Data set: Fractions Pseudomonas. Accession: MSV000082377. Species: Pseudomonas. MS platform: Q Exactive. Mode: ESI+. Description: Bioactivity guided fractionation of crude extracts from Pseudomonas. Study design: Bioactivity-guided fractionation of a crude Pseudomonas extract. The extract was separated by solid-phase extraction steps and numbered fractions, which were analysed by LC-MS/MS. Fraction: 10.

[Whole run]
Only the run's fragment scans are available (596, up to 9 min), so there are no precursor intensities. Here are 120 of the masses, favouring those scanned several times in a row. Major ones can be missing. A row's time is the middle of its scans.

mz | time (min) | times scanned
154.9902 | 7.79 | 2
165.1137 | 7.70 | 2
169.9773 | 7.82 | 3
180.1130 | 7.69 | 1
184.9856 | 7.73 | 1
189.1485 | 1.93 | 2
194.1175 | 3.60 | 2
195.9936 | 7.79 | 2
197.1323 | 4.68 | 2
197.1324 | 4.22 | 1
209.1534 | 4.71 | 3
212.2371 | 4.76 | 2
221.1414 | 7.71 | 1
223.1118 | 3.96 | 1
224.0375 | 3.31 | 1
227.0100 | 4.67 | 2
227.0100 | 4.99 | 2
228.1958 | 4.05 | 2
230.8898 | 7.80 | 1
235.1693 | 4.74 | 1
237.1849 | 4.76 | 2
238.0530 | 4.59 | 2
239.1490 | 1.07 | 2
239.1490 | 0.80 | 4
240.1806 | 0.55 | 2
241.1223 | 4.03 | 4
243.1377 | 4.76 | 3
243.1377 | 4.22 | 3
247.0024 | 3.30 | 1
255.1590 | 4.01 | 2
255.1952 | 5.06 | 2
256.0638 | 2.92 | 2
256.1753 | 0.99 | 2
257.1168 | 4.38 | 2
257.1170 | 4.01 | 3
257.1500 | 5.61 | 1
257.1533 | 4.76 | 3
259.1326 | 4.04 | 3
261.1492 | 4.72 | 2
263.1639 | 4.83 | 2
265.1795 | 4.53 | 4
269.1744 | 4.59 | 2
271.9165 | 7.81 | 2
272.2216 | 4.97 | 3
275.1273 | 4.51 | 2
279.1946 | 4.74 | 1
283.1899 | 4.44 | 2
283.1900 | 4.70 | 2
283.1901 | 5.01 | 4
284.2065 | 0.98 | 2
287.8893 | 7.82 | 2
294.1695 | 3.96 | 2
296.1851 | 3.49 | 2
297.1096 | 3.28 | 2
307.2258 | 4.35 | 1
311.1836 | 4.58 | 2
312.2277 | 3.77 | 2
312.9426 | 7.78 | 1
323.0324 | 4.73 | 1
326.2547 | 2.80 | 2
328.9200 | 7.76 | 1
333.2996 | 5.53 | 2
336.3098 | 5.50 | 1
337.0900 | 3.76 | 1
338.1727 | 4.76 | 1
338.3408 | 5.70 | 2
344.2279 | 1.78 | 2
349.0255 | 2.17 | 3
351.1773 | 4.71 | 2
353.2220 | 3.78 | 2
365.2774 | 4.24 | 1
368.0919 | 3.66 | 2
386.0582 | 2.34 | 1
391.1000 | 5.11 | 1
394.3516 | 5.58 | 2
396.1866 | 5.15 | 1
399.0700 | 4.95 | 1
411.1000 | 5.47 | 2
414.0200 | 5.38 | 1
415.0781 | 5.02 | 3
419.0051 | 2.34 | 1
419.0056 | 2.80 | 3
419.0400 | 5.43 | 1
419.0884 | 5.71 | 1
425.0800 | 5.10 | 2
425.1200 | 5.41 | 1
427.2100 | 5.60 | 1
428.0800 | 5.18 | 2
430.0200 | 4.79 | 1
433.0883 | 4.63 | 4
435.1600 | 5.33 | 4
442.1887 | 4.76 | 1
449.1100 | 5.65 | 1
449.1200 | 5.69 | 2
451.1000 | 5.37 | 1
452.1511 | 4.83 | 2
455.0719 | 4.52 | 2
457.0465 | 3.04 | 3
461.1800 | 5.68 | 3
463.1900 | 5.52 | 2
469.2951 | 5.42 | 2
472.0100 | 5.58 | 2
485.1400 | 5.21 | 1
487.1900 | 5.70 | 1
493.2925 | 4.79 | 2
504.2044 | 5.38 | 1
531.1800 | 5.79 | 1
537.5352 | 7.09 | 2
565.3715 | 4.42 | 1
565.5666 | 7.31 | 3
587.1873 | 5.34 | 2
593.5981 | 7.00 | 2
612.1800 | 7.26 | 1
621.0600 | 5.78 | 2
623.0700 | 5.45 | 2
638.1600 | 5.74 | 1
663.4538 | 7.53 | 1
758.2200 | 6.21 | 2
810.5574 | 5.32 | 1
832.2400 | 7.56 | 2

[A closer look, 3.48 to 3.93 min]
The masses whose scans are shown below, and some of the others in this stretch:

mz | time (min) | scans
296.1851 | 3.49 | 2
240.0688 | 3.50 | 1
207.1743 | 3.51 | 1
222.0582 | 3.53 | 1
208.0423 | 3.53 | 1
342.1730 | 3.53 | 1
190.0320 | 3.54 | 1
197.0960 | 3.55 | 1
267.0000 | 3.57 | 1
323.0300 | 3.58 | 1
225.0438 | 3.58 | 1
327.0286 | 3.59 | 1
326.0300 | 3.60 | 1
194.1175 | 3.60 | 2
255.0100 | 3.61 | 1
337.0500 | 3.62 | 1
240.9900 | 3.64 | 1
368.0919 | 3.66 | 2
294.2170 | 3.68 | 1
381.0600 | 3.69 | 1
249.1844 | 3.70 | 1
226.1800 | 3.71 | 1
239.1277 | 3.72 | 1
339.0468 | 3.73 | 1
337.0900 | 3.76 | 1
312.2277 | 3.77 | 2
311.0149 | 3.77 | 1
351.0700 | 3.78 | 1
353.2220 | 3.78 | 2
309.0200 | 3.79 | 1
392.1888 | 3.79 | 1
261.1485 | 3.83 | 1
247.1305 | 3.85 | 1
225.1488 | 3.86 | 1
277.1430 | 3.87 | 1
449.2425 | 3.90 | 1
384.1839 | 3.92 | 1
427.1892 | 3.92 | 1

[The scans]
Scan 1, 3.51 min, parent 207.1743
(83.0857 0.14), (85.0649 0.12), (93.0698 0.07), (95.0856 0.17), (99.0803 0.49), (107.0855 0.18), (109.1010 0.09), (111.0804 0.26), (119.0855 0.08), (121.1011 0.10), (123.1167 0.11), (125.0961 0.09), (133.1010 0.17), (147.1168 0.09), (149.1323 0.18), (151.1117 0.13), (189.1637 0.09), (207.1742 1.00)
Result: C14H23O+; most likely C14H22O as [M+H]+. No structure assigned.
Fragment ions:
  83.0857 C6H11+ (C8H12O lost)
  85.0649 C5H9O+ (C9H14 lost)
  93.0698 C7H9+ (C7H14O lost)
  95.0856 C7H11+ (C7H12O lost)
  99.0803 C6H11O+ (C8H12 lost)
  107.0855 C8H11+ (C6H12O lost)
  109.1010 C8H13+ (C6H10O lost)
  111.0804 C7H11O+ (C7H12 lost)
  119.0855 C9H11+ (C5H12O lost)
  121.1011 C9H13+ (C5H10O lost)
  123.1167 C9H15+ (C5H8O lost)
  125.0961 C8H13O+ (C6H10 lost)
  133.1010 C10H13+ (C4H10O lost)
  147.1168 C11H15+ (C3H8O lost)
  149.1323 C11H17+ (C3H6O lost)
  151.1117 C10H15O+ (C4H8 lost)
  189.1637 C14H21+ (H2O lost)
  207.1742 precursor

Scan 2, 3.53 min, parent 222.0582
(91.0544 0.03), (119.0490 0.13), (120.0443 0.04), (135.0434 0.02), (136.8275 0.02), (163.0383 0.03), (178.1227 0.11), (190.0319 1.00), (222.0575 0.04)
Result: C11H12NO2S+; most likely C11H11NO2S as [M+H]+. No structure assigned.
Possible structures for C11H11NO2S [M+H]+ (probability):
  2-[4-(methoxymethyl)-1,3-thiazol-2-yl]phenol, COCc1csc(-c2ccccc2O)n1, p=7%
  4-[4-(methoxymethyl)-1,3-thiazol-2-yl]phenol, COCc1csc(-c2ccc(O)cc2)n1, p=6%
  none of these, p=87%
Fragment ions:
  119.0490 C8H7O+ (C3H5NOS lost)
  190.0319 C10H8NOS+ (CH4O lost)
  222.0575 precursor

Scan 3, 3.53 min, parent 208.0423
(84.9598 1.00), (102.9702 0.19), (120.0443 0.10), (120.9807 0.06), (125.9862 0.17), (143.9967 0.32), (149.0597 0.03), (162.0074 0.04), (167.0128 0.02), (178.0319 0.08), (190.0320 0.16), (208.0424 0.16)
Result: Tentative composition C10H10NO2S+. May be an in-source fragment. Some main peaks are unassigned, so the spectrum may be mixed.

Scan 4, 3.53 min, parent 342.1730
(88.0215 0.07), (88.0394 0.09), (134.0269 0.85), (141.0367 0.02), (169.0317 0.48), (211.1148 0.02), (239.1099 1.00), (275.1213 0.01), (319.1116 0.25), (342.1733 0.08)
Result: Tentative composition C17H28NO4S+.
Fragment ions:
  88.0215 C3H6NS+
  88.0394 C3H6NO2+
  134.0269 C4H8NO2S+
  169.0317 C8H9O2S+ (C9H19NO2 lost)
  239.1099 C13H19O2S+ (C4H9NO2 lost)
  342.1733 precursor

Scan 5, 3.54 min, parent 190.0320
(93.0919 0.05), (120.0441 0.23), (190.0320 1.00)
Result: Ion formula C10H8NOS+; adduct and structure open. May be an in-source fragment.
Fragment ions:
  120.0441 C7H6NO+ (C3H2S lost)
  190.0320 precursor

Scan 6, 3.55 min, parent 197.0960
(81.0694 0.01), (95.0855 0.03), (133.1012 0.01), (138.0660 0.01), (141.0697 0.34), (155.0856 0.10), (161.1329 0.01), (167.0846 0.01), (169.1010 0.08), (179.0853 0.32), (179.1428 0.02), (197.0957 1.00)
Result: C14H13O+; most likely C14H12O as [M+H]+. No structure assigned.
Possible structures for C14H12O [M+H]+ (probability):
  1-Keto-1,2,3,4-tetrahydrophenanthrene, O=C1CCCc2c1ccc1ccccc21, p=12%
  2,3-dihydro-1H-phenanthren-4-one, O=C1CCCc2ccc3ccccc3c21, p=6%
  none of these, p=82%
Fragment ions:
  141.0697 C11H9+ (C3H4O lost)
  155.0856 C12H11+ (C2H2O lost)
  169.1010 C13H13+ (CO lost)
  179.0853 C14H11+ (H2O lost)
  197.0957 precursor

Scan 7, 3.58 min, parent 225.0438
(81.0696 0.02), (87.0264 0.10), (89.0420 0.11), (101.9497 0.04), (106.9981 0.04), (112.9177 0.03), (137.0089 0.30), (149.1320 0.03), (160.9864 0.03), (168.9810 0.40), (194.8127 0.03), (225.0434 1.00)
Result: Tentative composition C8H17OS3+.
Possible structures for C8H16OS3 [M+H]+ (probability):
  CC1(C)CS(=O)CC(C)(C)SS1 (in silico), p=8%
  Foetisulfide A, CCC(C)SSCC=C[S+](C)[O-], p=5%
  CC1(C)CS(=O)C(C)(C)CSS1 (in silico), p=4%
  CC1(C)CSSCC(C)(C)S1=O (in silico), p=3%
  none of these, p=80%
Fragment ions:
  81.0696 C6H9+
  87.0264 C4H7S+ (C4H10OS2 lost)
  89.0420 C4H9S+ (C4H8OS2 lost)
  106.9981 C3H7S2+ (C5H10OS lost)
  137.0089 C4H9OS2+ (C4H8S lost)
  168.9810 C4H9OS3+ (C4H8 lost)
  225.0434 precursor

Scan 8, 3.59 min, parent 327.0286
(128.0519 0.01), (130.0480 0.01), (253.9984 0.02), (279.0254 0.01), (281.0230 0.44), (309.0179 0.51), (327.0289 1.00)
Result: Tentative formulas, best first: C12H11N2O7S+ 0.63. The first would be C12H10N2O7S as [M+H]+. Assuming C12H11N2O7S+: fragment formulas: 309.0179 C12H9N2O6S+, 281.0230 C11H9N2O5S+. Neutral losses: H2O to 309.0179, CH2O2 to 281.0230.

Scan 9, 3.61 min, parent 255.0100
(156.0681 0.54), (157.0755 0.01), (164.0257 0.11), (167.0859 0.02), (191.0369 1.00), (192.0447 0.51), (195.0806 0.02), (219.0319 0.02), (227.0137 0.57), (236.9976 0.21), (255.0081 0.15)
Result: C11H9Cl2N2O+; most likely C11H8Cl2N2O as [M+H]+. No structure assigned.
Possible structures for C11H8Cl2N2O [M+H]+ (probability):
  5,8-dichloro-2,3,4,9-tetrahydropyrido[3,4-b]indol-1-one, O=C1NCCc2c1[nH]c1c(Cl)ccc(Cl)c21, p=10%
  none of these, p=90%
Fragment ions:
  156.0681 C10H8N2+•
  164.0257 C9H7ClN+ (C2H2ClNO lost)
  191.0369 C10H8ClN2+ (CHClO lost)
  192.0447 C10H9ClN2+•
  227.0137 C10H9Cl2N2+ (CO lost)
  236.9976 C11H7Cl2N2+ (H2O lost)
  255.0081 precursor

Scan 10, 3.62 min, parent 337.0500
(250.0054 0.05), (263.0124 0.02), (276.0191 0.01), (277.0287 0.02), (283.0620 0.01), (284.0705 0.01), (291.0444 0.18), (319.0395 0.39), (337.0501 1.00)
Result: C16H15Cl2N2O2+; most likely C16H14Cl2N2O2 as [M+H]+. No structure assigned.
Fragment ions:
  250.0054 C12H8Cl2N2+•
  263.0124 C13H9Cl2N2+ (C3H6O2 lost)
  277.0287 C14H11Cl2N2+ (C2H4O2 lost)
  291.0444 C15H13Cl2N2+ (CH2O2 lost)
  319.0395 C16H13Cl2N2O+ (H2O lost)
  337.0501 precursor

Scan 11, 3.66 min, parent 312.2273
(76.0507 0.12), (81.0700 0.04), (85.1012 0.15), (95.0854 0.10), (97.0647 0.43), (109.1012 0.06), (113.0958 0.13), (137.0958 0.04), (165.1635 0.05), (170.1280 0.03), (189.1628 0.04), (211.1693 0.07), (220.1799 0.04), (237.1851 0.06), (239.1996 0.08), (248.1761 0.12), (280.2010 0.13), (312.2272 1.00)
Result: Tentative composition C16H30N3O3+. Another ion of the same compound would help confirm this.
Fragment ions:
  81.0700 C6H9+
  85.1012 C6H13+
  95.0854 C7H11+
  97.0647 C6H9O+
  109.1012 C8H13+
  113.0958 C7H13O+ (C9H17N3O2 lost)
  137.0958 C9H13O+ (C7H17N3O2 lost)
  165.1635 C12H21+ (C4H9N3O3 lost)
  170.1280 C8H16N3O+ (C8H14O2 lost)
  189.1628 C14H21+ (C2H9N3O3 lost)
  211.1693 C13H23O2+ (C3H7N3O lost)
  220.1799 C13H22N3+ (C3H8O3 lost)
  237.1851 C15H25O2+ (CH5N3O lost)
  239.1996 C15H27O2+ (CH3N3O lost)
  248.1761 C14H22N3O+
  280.2010 C15H26N3O2+ (CH4O lost)
  312.2272 precursor

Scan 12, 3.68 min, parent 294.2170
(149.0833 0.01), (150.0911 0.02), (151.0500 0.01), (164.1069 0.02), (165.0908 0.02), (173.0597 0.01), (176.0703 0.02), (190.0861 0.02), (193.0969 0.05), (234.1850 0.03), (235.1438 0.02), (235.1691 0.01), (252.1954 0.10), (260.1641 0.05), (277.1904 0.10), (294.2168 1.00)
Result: C16H28N3O2+; most likely C16H27N3O2 as [M+H]+. No structure assigned.
Fragment ions:
  150.0911 C9H12NO+ (C7H16N2O lost)
  151.0500 C7H7N2O2+ (C9H21N lost)
  164.1069 C10H14NO+ (C6H14N2O lost)
  165.0908 C10H13O2+ (C6H15N3 lost)
  193.0969 C10H13N2O2+ (C6H15N lost)
  234.1850 C15H24NO+ (CH4N2O lost)
  235.1438 C13H19N2O2+ (C3H9N lost)
  235.1691 C15H23O2+ (CH5N3 lost)
  252.1954 C15H26NO2+ (CH2N2 lost)
  277.1904 C16H25N2O2+ (NH3 lost)
  294.2168 precursor

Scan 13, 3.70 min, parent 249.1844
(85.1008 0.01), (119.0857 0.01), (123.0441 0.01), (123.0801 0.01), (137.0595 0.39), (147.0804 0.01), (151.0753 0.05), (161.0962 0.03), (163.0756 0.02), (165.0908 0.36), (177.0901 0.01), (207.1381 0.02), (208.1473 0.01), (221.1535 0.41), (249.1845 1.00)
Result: Ion formula C16H25O2+; adduct and structure open.
Fragment ions:
  137.0595 C8H9O2+ (C8H16 lost)
  151.0753 C9H11O2+ (C7H14 lost)
  161.0962 C11H13O+ (C5H12O lost)
  163.0756 C10H11O2+ (C6H14 lost)
  165.0908 C10H13O2+ (C6H12 lost)
  207.1381 C13H19O2+ (C3H6 lost)
  221.1535 C14H21O2+ (C2H4 lost)
  249.1845 precursor

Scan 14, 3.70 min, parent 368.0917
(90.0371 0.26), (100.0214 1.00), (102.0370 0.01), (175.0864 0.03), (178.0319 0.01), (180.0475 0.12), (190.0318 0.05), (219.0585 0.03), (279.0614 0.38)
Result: Tentative formulas, best first: C15H18N3O6S+ 0.41.

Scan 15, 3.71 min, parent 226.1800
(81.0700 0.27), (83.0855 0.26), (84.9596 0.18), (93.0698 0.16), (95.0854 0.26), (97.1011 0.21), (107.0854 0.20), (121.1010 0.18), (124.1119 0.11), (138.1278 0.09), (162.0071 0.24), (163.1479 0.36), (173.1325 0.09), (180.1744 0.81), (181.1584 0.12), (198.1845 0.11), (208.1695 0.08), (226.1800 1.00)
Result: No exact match. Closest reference: Brassylic acid, O=C(O)CCCCCCCCCCCC(=O)O ([M+H-H2O]+ 227.1642), shifted by -0.9840 (+HN -O). That gives C13H24NO2+. The link is tentative.
Fragment ions:
  81.0700 C6H9+ (C7H15NO2 lost)
  83.0855 C6H11+ (C7H13NO2 lost)
  93.0698 C7H9+ (C6H15NO2 lost)
  95.0854 C7H11+ (C6H13NO2 lost)
  97.1011 C7H13+ (C6H11NO2 lost)
  107.0854 C8H11+ (C5H13NO2 lost)
  121.1010 C9H13+ (C4H11NO2 lost)
  124.1119 C8H14N+ (C5H10O2 lost)
  138.1278 C9H16N+ (C4H8O2 lost)
  163.1479 C12H19+ (CH5NO2 lost)
  173.1325 C13H17+ (2 H2O + NH3 lost)
  180.1744 C12H22N+ (CH2O2 lost)
  181.1584 C12H21O+ (CH3NO lost)
  208.1695 C13H22NO+ (H2O lost)
  226.1800 precursor

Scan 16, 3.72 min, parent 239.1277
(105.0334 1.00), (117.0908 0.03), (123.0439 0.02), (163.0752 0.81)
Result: C13H19O4+; most likely C13H18O4 as [M+H]+. No structure assigned. Likely class: Benzene and substituted derivatives.
Fragment ions:
  105.0334 C7H5O+ (C6H14O3 lost)
  163.0752 C10H11O2+ (C3H8O2 lost)

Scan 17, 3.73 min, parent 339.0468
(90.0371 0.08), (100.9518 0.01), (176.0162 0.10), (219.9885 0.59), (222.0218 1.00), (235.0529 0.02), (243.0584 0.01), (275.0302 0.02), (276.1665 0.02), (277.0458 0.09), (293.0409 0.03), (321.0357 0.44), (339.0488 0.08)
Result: Tentative composition C14H15N2O4S2+.
Fragment ions:
  90.0371 C3H8NS+
  176.0162 C9H6NOS+ (C5H9NO3S lost)
  219.9885 C10H6NOS2+ (C4H9NO3 lost)
  222.0218 C10H8NO3S+ (C4H7NOS lost)
  277.0458 C13H13N2OS2+ (CH2O3 lost)
  321.0357 C14H13N2O3S2+ (H2O lost)
  339.0488 precursor

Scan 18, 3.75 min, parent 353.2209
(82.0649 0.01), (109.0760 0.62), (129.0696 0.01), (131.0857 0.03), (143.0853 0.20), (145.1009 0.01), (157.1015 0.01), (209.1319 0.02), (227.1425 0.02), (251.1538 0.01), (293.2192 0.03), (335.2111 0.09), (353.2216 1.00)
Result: Ion formula C22H29N2O2+; adduct and structure open.
Fragment ions:
  109.0760 C6H9N2+
  131.0857 C10H11+
  143.0853 C11H11+
  335.2111 C22H27N2O+ (H2O lost)
  353.2216 precursor

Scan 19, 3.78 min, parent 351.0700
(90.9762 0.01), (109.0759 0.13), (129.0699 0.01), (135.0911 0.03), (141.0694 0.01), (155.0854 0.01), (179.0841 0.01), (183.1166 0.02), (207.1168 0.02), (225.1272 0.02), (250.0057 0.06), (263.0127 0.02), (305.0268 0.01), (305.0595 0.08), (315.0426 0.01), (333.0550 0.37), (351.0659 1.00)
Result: Small ions: 135.0911 C8H11N2+, 109.0759 C6H9N2+.

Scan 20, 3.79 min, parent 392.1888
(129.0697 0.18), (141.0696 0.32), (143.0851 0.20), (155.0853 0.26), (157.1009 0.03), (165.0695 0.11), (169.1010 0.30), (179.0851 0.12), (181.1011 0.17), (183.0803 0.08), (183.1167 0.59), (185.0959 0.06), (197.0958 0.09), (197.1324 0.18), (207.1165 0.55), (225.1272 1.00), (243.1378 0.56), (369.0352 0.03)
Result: Tentative composition C21H30NO4S+.
Fragment ions:
  129.0697 C10H9+
  141.0696 C11H9+
  143.0851 C11H11+
  155.0853 C12H11+
  165.0695 C13H9+
  169.1010 C13H13+
  179.0851 C14H11+
  181.1011 C14H13+
  183.0803 C13H11O+
  183.1167 C14H15+
  185.0959 C13H13O+
  197.0958 C14H13O+ (C7H17NO3S lost)
  197.1324 C15H17+ (C6H13NO4S lost)
  207.1165 C16H15+
  225.1272 C16H17O+ (C5H13NO3S lost)
  243.1378 C16H19O2+ (C5H11NO2S lost)

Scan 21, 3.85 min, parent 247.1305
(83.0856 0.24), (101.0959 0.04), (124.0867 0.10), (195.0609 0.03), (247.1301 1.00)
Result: Tentative composition C13H20NaO3+.
Possible structures for C13H20O3 [M+Na]+ (probability):
  Octyl 2-furoate, CCCCCCCCOC(=O)c1ccco1, p=12%
  none of these, p=88%
Fragment ions:
  83.0856 C6H11+ (C7H9NaO3 lost)
  101.0959 C6H13O+ (C7H7NaO2 lost)
  247.1301 precursor

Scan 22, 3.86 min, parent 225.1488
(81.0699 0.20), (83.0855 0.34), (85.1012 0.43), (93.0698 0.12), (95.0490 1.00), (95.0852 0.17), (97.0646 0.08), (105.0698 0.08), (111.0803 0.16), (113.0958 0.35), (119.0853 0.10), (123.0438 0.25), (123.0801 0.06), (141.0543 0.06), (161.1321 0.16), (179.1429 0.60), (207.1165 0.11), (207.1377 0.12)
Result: C13H21O3+; most likely C13H20O3 as [M+H]+. No structure assigned.
Fragment ions:
  81.0699 C6H9+ (C7H12O3 lost)
  83.0855 C6H11+ (C7H10O3 lost)
  85.1012 C6H13+ (C7H8O3 lost)
  93.0698 C7H9+ (C6H12O3 lost)
  95.0490 C6H7O+ (C7H14O2 lost)
  95.0852 C7H11+ (C6H10O3 lost)
  97.0646 C6H9O+ (C7H12O2 lost)
  105.0698 C8H9+ (C5H12O3 lost)
  111.0803 C7H11O+ (C6H10O2 lost)
  113.0958 C7H13O+ (C6H8O2 lost)
  119.0853 C9H11+ (C4H10O3 lost)
  123.0438 C7H7O2+ (C6H14O lost)
  123.0801 C8H11O+ (C5H10O2 lost)
  141.0543 C7H9O3+ (C6H12 lost)
  161.1321 C12H17+ (CH2O2 + H2O lost)
  179.1429 C12H19O+ (CH2O2 lost)
  207.1377 C13H19O2+ (H2O lost)

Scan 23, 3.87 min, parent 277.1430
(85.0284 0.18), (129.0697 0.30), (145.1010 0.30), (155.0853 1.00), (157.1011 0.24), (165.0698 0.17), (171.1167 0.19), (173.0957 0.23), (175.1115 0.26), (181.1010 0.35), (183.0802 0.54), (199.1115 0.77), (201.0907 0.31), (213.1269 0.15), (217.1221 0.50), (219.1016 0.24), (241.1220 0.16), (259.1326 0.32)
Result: Ion formula C16H21O4+; adduct and structure open.
Fragment ions:
  85.0284 C4H5O2+ (C12H16O2 lost)
  129.0697 C10H9+ (C6H12O4 lost)
  145.1010 C11H13+ (C5H8O4 lost)
  155.0853 C12H11+ (C4H10O4 lost)
  157.1011 C12H13+ (C4H8O4 lost)
  165.0698 C13H9+
  171.1167 C13H15+ (C3H6O4 lost)
  173.0957 C12H13O+ (C4H8O3 lost)
  175.1115 C12H15O+ (C4H6O3 lost)
  181.1010 C14H13+
  183.0802 C13H11O+
  199.1115 C14H15O+ (C2H6O3 lost)
  201.0907 C13H13O2+ (C3H8O2 lost)
  213.1269 C15H17O+ (CH2O2 + H2O lost)
  217.1221 C14H17O2+ (C2H4O2 lost)
  219.1016 C13H15O3+ (C3H6O lost)
  241.1220 C16H17O2+ (2 H2O lost)
  259.1326 C16H19O3+ (H2O lost)

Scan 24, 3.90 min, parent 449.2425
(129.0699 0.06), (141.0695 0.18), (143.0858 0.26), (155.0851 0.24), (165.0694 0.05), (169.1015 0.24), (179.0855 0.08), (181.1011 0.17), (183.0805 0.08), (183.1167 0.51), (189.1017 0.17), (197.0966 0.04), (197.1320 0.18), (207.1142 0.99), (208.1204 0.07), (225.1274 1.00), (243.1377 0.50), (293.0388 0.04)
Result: The ion at 225.1274 would be the monomer if this is a proton-bound dimer. Small ions: 169.1015 C13H13+, 155.0851 C12H11+, 143.0858 C11H11+, 141.0695 C11H9+, 129.0699 C10H9+.

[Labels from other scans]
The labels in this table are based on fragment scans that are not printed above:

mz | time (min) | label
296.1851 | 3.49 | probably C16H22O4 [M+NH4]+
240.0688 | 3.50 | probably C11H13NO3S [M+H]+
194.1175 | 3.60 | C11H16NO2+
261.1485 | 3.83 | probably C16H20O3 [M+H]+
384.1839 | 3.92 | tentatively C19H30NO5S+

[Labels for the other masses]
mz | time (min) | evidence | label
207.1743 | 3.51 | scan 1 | probably C14H22O [M+H]+
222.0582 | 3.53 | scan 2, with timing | probably [M+H-H2O]+ of the molecule that gives 240.0688 (C11H13NO3S)
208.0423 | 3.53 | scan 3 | tentatively C10H10NO2S+ (the spectrum may be mixed)
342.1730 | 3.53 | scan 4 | tentatively C17H28NO4S+
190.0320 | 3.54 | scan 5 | probably C10H8NOS+
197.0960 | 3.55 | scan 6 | probably C14H12O [M+H]+
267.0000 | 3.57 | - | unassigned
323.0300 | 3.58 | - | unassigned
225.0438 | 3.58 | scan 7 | tentatively C8H17OS3+
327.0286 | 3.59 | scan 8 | unassigned
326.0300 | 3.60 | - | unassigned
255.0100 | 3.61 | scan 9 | probably C11H8Cl2N2O [M+H]+
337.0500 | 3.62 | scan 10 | probably C16H14Cl2N2O2 [M+H]+
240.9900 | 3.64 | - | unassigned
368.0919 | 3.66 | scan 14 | unassigned
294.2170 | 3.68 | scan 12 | probably C16H27N3O2 [M+H]+
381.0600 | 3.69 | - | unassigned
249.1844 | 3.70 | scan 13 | C16H25O2+
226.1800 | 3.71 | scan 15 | C13H24NO2+
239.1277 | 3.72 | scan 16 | probably C13H18O4 [M+H]+
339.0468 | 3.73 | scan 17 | tentatively C14H15N2O4S2+
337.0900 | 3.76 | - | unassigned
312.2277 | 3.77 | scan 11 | tentatively C16H30N3O3+
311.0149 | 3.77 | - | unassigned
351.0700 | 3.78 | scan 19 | unassigned
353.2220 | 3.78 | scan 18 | C22H29N2O2+
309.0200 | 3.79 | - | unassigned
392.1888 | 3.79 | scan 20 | tentatively C21H30NO4S+
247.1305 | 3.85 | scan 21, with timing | probably [M+Na]+ of the molecule that gives 225.1488 (C13H20O3)
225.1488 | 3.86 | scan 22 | probably C13H20O3 [M+H]+
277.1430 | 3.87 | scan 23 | C16H21O4+
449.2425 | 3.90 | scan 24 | unassigned
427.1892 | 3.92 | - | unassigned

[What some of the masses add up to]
- At 3.50 min, 2 masses probably come from one molecule, C11H13NO3S: 240.0688 [M+H]+ and 222.0582 [M+H-H2O]+.
- At 3.86 min, 2 masses probably come from one molecule, C13H20O3: 225.1488 [M+H]+ and 247.1305 [M+Na]+.